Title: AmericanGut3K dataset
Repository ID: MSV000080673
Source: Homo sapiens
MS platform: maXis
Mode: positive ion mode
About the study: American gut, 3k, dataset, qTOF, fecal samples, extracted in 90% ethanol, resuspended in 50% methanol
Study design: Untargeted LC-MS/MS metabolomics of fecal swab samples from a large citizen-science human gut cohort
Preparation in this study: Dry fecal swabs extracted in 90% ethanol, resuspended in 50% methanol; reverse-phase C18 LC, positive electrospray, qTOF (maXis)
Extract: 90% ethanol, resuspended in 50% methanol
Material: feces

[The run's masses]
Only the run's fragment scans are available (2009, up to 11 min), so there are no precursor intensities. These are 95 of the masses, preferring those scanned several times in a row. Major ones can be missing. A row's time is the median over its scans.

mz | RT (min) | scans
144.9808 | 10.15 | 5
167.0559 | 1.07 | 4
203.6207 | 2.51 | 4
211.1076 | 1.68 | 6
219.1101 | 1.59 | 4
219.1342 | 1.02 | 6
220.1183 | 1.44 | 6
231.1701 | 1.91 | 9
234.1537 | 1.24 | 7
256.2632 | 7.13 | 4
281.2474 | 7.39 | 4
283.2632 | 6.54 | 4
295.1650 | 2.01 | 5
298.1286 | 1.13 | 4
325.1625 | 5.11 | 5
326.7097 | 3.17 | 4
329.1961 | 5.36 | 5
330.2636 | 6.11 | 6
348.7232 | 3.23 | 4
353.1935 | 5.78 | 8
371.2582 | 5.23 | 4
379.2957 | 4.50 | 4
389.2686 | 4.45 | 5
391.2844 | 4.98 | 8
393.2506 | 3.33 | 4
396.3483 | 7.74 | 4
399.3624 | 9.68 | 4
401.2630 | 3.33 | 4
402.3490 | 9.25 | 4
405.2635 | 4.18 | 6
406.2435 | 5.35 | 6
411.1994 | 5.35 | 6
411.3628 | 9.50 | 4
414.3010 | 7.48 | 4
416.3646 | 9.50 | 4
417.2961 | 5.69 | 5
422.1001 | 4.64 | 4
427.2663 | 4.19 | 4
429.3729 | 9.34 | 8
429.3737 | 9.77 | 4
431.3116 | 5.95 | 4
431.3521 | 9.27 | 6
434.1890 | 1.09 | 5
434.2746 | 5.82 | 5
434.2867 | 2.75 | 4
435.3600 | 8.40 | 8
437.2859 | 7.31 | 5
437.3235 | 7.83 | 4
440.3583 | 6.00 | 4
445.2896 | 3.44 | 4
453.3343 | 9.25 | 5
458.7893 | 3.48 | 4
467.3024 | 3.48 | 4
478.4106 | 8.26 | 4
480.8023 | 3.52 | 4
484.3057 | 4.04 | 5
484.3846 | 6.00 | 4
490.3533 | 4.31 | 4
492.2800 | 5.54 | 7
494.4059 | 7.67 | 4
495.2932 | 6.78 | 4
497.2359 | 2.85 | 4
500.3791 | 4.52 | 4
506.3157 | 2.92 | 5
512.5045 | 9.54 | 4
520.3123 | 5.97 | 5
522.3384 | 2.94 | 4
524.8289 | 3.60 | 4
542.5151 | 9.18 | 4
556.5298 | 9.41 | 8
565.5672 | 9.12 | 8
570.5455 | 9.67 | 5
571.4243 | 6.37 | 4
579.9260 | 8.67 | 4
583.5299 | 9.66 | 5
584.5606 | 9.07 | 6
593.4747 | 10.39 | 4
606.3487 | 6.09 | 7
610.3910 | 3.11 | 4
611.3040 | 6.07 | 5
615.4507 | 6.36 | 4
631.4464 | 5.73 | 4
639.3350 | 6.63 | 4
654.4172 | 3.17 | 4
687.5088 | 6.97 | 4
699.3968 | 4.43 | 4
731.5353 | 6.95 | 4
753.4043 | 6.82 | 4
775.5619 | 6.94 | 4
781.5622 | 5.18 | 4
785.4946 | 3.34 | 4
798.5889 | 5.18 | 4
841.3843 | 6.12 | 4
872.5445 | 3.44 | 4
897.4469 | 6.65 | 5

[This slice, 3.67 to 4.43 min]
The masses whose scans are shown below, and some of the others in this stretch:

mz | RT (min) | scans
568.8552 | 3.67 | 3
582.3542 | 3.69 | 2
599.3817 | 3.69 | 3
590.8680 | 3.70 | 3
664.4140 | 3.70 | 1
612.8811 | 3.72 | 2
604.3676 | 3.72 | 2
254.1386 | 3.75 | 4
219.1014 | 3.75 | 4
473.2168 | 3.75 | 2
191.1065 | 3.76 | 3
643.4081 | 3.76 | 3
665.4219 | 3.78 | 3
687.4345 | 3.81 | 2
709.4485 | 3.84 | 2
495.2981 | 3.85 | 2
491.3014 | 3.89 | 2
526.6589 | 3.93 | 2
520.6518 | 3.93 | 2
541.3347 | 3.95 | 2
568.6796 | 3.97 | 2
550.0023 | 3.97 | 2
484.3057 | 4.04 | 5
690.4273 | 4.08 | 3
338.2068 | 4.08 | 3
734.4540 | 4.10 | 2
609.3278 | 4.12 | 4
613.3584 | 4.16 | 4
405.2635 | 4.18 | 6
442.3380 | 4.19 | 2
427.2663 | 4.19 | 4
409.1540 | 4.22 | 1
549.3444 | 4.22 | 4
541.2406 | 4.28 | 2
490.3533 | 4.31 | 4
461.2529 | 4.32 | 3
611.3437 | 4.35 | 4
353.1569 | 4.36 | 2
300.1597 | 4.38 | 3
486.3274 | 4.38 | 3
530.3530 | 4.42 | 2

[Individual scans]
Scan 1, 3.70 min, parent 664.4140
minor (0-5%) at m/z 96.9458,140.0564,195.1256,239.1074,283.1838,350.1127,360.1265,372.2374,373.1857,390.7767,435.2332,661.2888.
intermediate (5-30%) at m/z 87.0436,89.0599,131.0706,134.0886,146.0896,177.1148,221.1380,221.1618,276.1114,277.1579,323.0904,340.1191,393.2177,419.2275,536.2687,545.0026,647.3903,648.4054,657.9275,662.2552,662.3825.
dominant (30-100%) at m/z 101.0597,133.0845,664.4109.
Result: Fragments with one fitting formula: 131.0706 C6H11O3+, 101.0597 C5H9O2+, 89.0599 C4H9O2+, 87.0436 C4H7O2+. Often a marker: 89.0599 (polyethylene glycol unit); isomers are possible.

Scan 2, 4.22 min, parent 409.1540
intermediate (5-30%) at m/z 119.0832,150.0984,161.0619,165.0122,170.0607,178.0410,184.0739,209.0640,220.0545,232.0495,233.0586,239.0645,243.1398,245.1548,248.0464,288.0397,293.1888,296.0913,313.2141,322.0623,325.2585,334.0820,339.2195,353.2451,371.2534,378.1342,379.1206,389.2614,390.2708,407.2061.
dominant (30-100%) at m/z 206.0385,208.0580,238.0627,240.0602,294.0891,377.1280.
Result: Ranked ion formulas (unconfirmed): C18H25N4O5S+ 0.10. Losses from the precursor: CH4O to 377.1280.

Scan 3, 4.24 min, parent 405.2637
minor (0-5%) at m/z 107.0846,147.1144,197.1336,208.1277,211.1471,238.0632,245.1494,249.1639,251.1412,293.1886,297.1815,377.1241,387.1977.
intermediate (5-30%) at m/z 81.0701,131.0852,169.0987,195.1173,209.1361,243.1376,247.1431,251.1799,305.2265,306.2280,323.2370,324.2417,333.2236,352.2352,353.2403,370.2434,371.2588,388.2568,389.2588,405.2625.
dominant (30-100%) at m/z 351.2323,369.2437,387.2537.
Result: Likely formula C24H36O5 ([M+H]+, ion C24H37O5+). (p = 0.78). Class: Steroids and steroid derivatives. This scan alone may not settle the call.
Ranked candidates for C24H36O5 [M+H]+: 3a-7,12-diketo-cholanic-acid, CC(CCC(=O)O)C1CCC2C3C(=O)CC4CC(O)CCC4(C)C3CC(=O)C12C, p=17%; 3alpha-Hydroxy-1,7-dioxo-5beta-cholan-24-oic Acid, CC(CCC(=O)O)C1CCC2C3C(=O)CC4CC(O)CC(=O)C4(C)C3CCC12C, p=3%; other, p=80%
Fragment ions: 81.0701 C6H9+; 107.0846 C8H11+; 131.0852 C10H11+; 195.1173 C15H15+; 211.1471 C16H19+; 243.1376 C16H19O2+; 293.1886 C21H25O+; 305.2265 C23H29+; 323.2370 C23H31O+; 351.2323 C24H31O2+ loss of 3 H2O; 387.2537 C24H35O4+ loss of H2O; 405.2625 C24H37O5+ (precursor)

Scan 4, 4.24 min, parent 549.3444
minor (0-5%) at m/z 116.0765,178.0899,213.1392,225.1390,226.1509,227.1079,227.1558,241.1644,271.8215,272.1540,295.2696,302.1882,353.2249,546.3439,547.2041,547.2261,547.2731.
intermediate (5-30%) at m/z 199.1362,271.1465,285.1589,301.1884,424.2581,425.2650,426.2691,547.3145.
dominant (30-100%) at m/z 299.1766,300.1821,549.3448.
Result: Likely formula C32H44N4O4 ([M+H]+, ion C32H45N4O4+). This scan alone may not settle the call. (p = 0.73).
Fragment ions: 213.1392 C14H17N2+; 225.1390 C15H17N2+; 241.1644 C11H21N4O2+; 271.1465 C21H19+; 285.1589 C17H21N2O2+; 299.1766 C23H23+; 300.1821 C18H24N2O2+•; 424.2581 C25H34N3O3+; 425.2650 C27H37O4+; 549.3448 C32H45N4O4+ (precursor)

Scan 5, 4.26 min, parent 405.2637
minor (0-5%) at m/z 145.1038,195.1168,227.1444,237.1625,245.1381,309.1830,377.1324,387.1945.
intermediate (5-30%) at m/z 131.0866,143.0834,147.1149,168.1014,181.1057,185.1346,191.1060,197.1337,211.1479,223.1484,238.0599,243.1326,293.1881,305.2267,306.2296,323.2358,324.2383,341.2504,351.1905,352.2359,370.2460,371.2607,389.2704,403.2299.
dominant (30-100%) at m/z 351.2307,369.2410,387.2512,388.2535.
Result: Likely formula C24H36O5 ([M+H]+, ion C24H37O5+). (p = 0.95). Class: Steroids and steroid derivatives.
Ranked candidates for C24H36O5 [M+H]+: 7beta-hydroxy-3,12-dioxo-5beta-cholan-24-oate, CC(CCC(=O)O)C1CCC2C3C(O)CC4CC(=O)CCC4(C)C3CC(=O)C12C, p=19%; 3alpha-Hydroxy-1,7-dioxo-5beta-cholan-24-oic Acid, CC(CCC(=O)O)C1CCC2C3C(=O)CC4CC(O)CC(=O)C4(C)C3CCC12C, p=5%; 6,7-diketolithocholic acid, CC(CCC(=O)O)C1CCC2C3C(=O)C(=O)C4CC(O)CCC4(C)C3CCC12C, p=5%; 2beta,3beta-Dihydroxy-6-oxo-5alpha-chol-7-en-24-oic acid, CC(CCC(=O)O)C1CCC2C3=CC(=O)C4CC(O)C(O)CC4(C)C3CCC21C, p=3%; other, p=68%
Fragment ions: 181.1057 C7H17O5+; 191.1060 C12H15O2+; 195.1168 C15H15+; 211.1479 C16H19+; 245.1381 C12H21O5+; 293.1881 C21H25O+; 305.2267 C23H29+; 323.2358 C23H31O+; 351.2307 C24H31O2+ loss of 3 H2O; 369.2410 C24H33O3+ loss of 2 H2O; 387.2512 C24H35O4+ loss of H2O

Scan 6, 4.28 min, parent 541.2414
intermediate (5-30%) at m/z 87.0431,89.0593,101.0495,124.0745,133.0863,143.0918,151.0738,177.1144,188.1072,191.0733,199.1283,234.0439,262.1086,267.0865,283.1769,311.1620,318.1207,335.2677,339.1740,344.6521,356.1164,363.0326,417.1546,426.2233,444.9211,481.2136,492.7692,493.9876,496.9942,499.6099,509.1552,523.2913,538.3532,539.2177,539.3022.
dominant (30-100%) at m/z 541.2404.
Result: Tentative composition C28H38NaO9+. This scan alone may not settle the call.

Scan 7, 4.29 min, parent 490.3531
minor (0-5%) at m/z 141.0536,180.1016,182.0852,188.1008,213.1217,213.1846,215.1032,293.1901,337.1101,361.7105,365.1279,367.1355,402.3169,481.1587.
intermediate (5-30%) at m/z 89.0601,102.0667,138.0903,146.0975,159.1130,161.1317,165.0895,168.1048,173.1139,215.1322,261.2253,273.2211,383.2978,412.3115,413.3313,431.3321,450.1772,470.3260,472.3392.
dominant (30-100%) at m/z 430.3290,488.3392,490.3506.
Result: Tentative composition C29H48NO5+.

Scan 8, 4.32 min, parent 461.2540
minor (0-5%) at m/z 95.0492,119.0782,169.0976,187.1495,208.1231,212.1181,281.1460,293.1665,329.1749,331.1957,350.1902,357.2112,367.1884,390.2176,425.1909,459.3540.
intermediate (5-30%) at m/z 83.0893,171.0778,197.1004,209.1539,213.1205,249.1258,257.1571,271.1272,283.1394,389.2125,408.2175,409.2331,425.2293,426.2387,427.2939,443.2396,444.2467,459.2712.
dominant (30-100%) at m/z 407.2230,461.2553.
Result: Losses from the precursor: 3 H2O to 407.2230. Fragments with one fitting formula: 95.0492 C6H7O+.

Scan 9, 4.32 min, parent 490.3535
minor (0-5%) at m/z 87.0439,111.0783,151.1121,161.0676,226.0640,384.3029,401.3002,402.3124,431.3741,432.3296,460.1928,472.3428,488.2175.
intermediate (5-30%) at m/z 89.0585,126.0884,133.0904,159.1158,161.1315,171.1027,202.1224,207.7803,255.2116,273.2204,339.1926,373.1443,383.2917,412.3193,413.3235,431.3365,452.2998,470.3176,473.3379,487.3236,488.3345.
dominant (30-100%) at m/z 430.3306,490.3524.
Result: Likely formula C29H47NO5 ([M+H]+, ion C29H48NO5+). (p = 0.75). Class: Steroids and steroid derivatives.
Ranked candidates for C29H47NO5 [M+H]+: CC(=O)OC1CC(CO)CNC12OC1CC3C4CCC5CC(O)CCC5(C)C4CCC3(C)C1C2C (in silico), p=9%; CC(=O)OC1CCC2(C)C(CCC3C2CCC2(C)C3CC3OC4(NCC(CO)CC4O)C(C)C32)C1 (in silico), p=4%; other, p=87%
Fragment ions: 87.0439 C4H7O2+; 151.1121 C10H15O+; 159.1158 C12H15+; 161.1315 C12H17+; 171.1027 C12H13N+•; 202.1224 C13H16NO+; 273.2204 C19H29O+; 383.2917 C26H39O2+; 412.3193 C27H42NO2+ loss of C2H6O3; 413.3235 C24H45O5+ loss of C5H3N; 430.3306 C27H44NO3+ loss of C2H4O2; 472.3428 C29H46NO4+ loss of H2O; 490.3524 C29H48NO5+ (precursor)

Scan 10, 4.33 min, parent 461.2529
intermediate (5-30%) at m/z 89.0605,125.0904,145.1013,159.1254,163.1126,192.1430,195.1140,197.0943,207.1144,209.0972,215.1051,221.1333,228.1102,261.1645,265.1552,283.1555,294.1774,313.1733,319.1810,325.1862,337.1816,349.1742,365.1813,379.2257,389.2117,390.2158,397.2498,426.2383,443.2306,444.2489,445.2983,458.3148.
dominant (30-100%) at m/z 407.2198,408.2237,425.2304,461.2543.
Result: Tentative composition C26H37O7+.

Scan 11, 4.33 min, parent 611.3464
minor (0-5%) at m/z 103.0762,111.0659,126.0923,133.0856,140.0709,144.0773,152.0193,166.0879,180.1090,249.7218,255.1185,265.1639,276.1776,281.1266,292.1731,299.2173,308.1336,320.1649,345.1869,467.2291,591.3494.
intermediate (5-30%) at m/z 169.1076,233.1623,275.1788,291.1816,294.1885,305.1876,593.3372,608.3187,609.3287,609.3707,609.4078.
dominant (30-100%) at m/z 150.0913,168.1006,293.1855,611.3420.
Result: Tentative composition C33H47N4O7+. This scan alone may not settle the call. (p = 0.67).
Fragment ions: 140.0709 C7H10NO2+; 150.0913 C9H12NO+; 168.1006 C9H14NO2+; 169.1076 C7H13N4O+; 275.1788 C21H23+; 291.1816 C15H23N4O2+; 293.1855 C16H25N2O3+; 320.1649 C21H22NO2+; 611.3420 C33H47N4O7+ (precursor)

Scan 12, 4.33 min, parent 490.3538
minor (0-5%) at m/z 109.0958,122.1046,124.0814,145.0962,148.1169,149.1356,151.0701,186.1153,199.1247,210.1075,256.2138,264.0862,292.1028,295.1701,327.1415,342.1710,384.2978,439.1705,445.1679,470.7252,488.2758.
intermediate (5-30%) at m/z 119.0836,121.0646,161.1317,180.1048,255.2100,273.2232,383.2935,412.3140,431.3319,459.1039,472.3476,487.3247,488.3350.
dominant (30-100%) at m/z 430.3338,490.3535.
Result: Composition C29H48NO5+; not identified further. This scan alone may not settle the call.

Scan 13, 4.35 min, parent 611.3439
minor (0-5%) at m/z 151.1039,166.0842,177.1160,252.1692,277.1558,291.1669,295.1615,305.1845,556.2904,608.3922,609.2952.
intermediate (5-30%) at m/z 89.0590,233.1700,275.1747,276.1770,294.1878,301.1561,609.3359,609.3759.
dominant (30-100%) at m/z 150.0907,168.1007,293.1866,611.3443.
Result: Likely formula C33H46N4O7 ([M+H]+, ion C33H47N4O7+). (p = 0.78). Class: Tetrapyrroles and derivatives. This scan alone may not settle the call.
Fragment ions: 150.0907 C9H12NO+; 168.1007 C9H14NO2+; 275.1747 C16H23N2O2+; 293.1866 C16H25N2O3+; 305.1845 C17H25N2O3+; 611.3443 C33H47N4O7+ (precursor)

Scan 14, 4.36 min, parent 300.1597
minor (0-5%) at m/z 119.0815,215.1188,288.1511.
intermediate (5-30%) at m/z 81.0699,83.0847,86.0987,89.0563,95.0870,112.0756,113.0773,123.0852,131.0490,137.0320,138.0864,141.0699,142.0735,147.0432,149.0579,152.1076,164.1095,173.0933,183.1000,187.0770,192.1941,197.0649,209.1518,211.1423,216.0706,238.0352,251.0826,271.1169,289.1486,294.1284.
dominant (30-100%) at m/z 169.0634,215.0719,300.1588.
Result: Likely formula C18H21NO3 ([M+H]+, ion C18H22NO3+).

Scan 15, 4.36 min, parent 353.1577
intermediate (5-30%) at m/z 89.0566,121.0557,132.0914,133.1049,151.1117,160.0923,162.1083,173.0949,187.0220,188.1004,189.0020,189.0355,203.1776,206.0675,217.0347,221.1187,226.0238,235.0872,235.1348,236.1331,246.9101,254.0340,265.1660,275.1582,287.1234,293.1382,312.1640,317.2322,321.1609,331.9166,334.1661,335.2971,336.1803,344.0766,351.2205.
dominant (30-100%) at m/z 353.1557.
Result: Tentative composition C16H26NaO7+. This scan alone may not settle the call.

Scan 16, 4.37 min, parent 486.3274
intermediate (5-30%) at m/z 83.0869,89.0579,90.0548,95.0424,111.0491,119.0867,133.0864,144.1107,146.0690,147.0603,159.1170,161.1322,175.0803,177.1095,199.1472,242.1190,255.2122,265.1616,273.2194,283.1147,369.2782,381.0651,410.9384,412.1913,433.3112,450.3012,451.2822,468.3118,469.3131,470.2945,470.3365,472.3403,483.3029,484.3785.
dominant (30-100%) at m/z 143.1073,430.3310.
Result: Fragments with one fitting formula: 161.1322 C12H17+, 159.1170 C12H15+, 133.0864 C6H13O3+, 90.0548 C3H8NO2+.

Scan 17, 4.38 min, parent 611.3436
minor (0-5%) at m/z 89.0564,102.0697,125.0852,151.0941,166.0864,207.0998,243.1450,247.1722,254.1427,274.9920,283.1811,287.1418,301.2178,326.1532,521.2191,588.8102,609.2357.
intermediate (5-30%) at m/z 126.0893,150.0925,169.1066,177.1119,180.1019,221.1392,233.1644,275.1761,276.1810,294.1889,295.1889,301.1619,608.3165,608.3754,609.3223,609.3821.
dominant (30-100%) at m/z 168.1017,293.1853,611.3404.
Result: Likely formula C33H46N4O7 ([M+H]+, ion C33H47N4O7+). (p = 0.79). Class: Tetrapyrroles and derivatives. This scan alone may not settle the call.
Fragment ions: 168.1017 C9H14NO2+; 180.1019 C10H14NO2+; 233.1644 C14H21N2O+; 275.1761 C16H23N2O2+; 283.1811 C18H23N2O+; 287.1418 C21H19O+; 293.1853 C16H25N2O3+; 611.3404 C33H47N4O7+ (precursor)

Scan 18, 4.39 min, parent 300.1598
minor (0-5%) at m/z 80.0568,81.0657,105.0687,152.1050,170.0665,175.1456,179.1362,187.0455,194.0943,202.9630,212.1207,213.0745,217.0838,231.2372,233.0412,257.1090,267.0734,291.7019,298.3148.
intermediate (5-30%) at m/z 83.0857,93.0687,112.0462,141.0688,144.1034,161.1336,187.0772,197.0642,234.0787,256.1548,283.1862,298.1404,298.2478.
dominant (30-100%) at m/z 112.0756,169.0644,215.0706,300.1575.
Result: Likely formula C18H21NO3 ([M+H]+, ion C18H22NO3+). (p = 0.82).
Fragment ions: 83.0857 C6H11+; 93.0687 C7H9+; 105.0687 C8H9+; 112.0756 C6H10NO+; 141.0688 C11H9+; 169.0644 C12H9O+; 215.0706 C13H11O3+ loss of C5H11N; 217.0838 C13H13O3+ loss of C5H9N; 300.1575 C18H22NO3+ (precursor)

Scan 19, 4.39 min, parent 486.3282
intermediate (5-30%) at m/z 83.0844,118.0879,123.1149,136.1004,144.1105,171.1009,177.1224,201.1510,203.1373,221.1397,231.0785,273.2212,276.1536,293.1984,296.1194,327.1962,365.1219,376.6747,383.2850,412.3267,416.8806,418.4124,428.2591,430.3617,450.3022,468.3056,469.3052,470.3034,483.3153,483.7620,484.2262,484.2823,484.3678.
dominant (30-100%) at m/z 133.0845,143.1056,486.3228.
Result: Tentative composition C22H48NO10+. This scan alone may not settle the call.

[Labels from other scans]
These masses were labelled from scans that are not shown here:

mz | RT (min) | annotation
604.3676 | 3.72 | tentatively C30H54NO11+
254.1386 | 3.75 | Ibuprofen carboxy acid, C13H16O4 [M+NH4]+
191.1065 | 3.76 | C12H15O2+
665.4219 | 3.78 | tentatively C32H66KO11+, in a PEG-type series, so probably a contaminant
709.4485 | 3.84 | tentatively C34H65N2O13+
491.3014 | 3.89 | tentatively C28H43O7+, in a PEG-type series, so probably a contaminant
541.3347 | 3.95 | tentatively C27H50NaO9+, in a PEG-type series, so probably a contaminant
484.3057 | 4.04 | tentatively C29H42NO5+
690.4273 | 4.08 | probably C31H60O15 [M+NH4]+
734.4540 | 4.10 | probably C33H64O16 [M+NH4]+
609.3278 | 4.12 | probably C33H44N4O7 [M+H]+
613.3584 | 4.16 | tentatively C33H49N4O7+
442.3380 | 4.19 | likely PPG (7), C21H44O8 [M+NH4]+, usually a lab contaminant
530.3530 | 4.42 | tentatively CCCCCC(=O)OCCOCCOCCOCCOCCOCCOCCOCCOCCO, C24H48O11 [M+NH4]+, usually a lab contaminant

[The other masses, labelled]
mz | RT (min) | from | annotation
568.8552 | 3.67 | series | probably an ethoxylated polymer, one of a series with steps of C2H4O
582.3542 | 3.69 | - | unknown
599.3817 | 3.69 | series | probably an ethoxylated polymer, one of a series with steps of C2H4O
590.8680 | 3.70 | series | probably an ethoxylated polymer, one of a series with steps of C2H4O
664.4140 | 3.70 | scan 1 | unknown
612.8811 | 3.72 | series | probably an ethoxylated polymer, one of a series with steps of C2H4O
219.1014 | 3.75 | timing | probably [M+H-H2O]+ of the molecule that gives 254.1386 (Ibuprofen carboxy acid)
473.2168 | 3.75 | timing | probably [2M+H]+ of the molecule that gives 254.1386 (Ibuprofen carboxy acid)
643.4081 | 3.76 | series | probably an ethoxylated polymer, one of a series with steps of C2H4O
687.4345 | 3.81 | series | probably an ethoxylated polymer, one of a series with steps of C2H4O
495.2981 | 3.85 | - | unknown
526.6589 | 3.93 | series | probably an ethoxylated polymer, one of a series with steps of C2H4O
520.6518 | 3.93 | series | probably an ethoxylated polymer, one of a series with steps of C2H4O
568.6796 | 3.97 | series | probably an ethoxylated polymer, one of a series with steps of C2H4O
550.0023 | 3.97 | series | probably an ethoxylated polymer, one of a series with steps of C2H4O
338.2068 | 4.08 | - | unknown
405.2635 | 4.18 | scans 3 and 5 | probably C24H36O5 [M+H]+
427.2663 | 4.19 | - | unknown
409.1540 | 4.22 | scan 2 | unknown
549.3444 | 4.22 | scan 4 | probably C32H44N4O4 [M+H]+
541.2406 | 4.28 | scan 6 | tentatively C28H38NaO9+
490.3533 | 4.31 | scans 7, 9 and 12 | probably C29H47NO5 [M+H]+
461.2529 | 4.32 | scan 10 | tentatively C26H37O7+
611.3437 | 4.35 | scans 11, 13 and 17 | probably C33H46N4O7 [M+H]+
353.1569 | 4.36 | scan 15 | tentatively C16H26NaO7+
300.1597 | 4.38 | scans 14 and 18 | probably C18H21NO3 [M+H]+
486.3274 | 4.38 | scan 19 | tentatively C22H48NO10+

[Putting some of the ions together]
- At 3.75 min, 3 masses probably come from one molecule, Ibuprofen carboxy acid (C13H16O4): 254.1386 [M+NH4]+, 219.1014 [M+H-H2O]+ and 473.2168 [2M+H]+.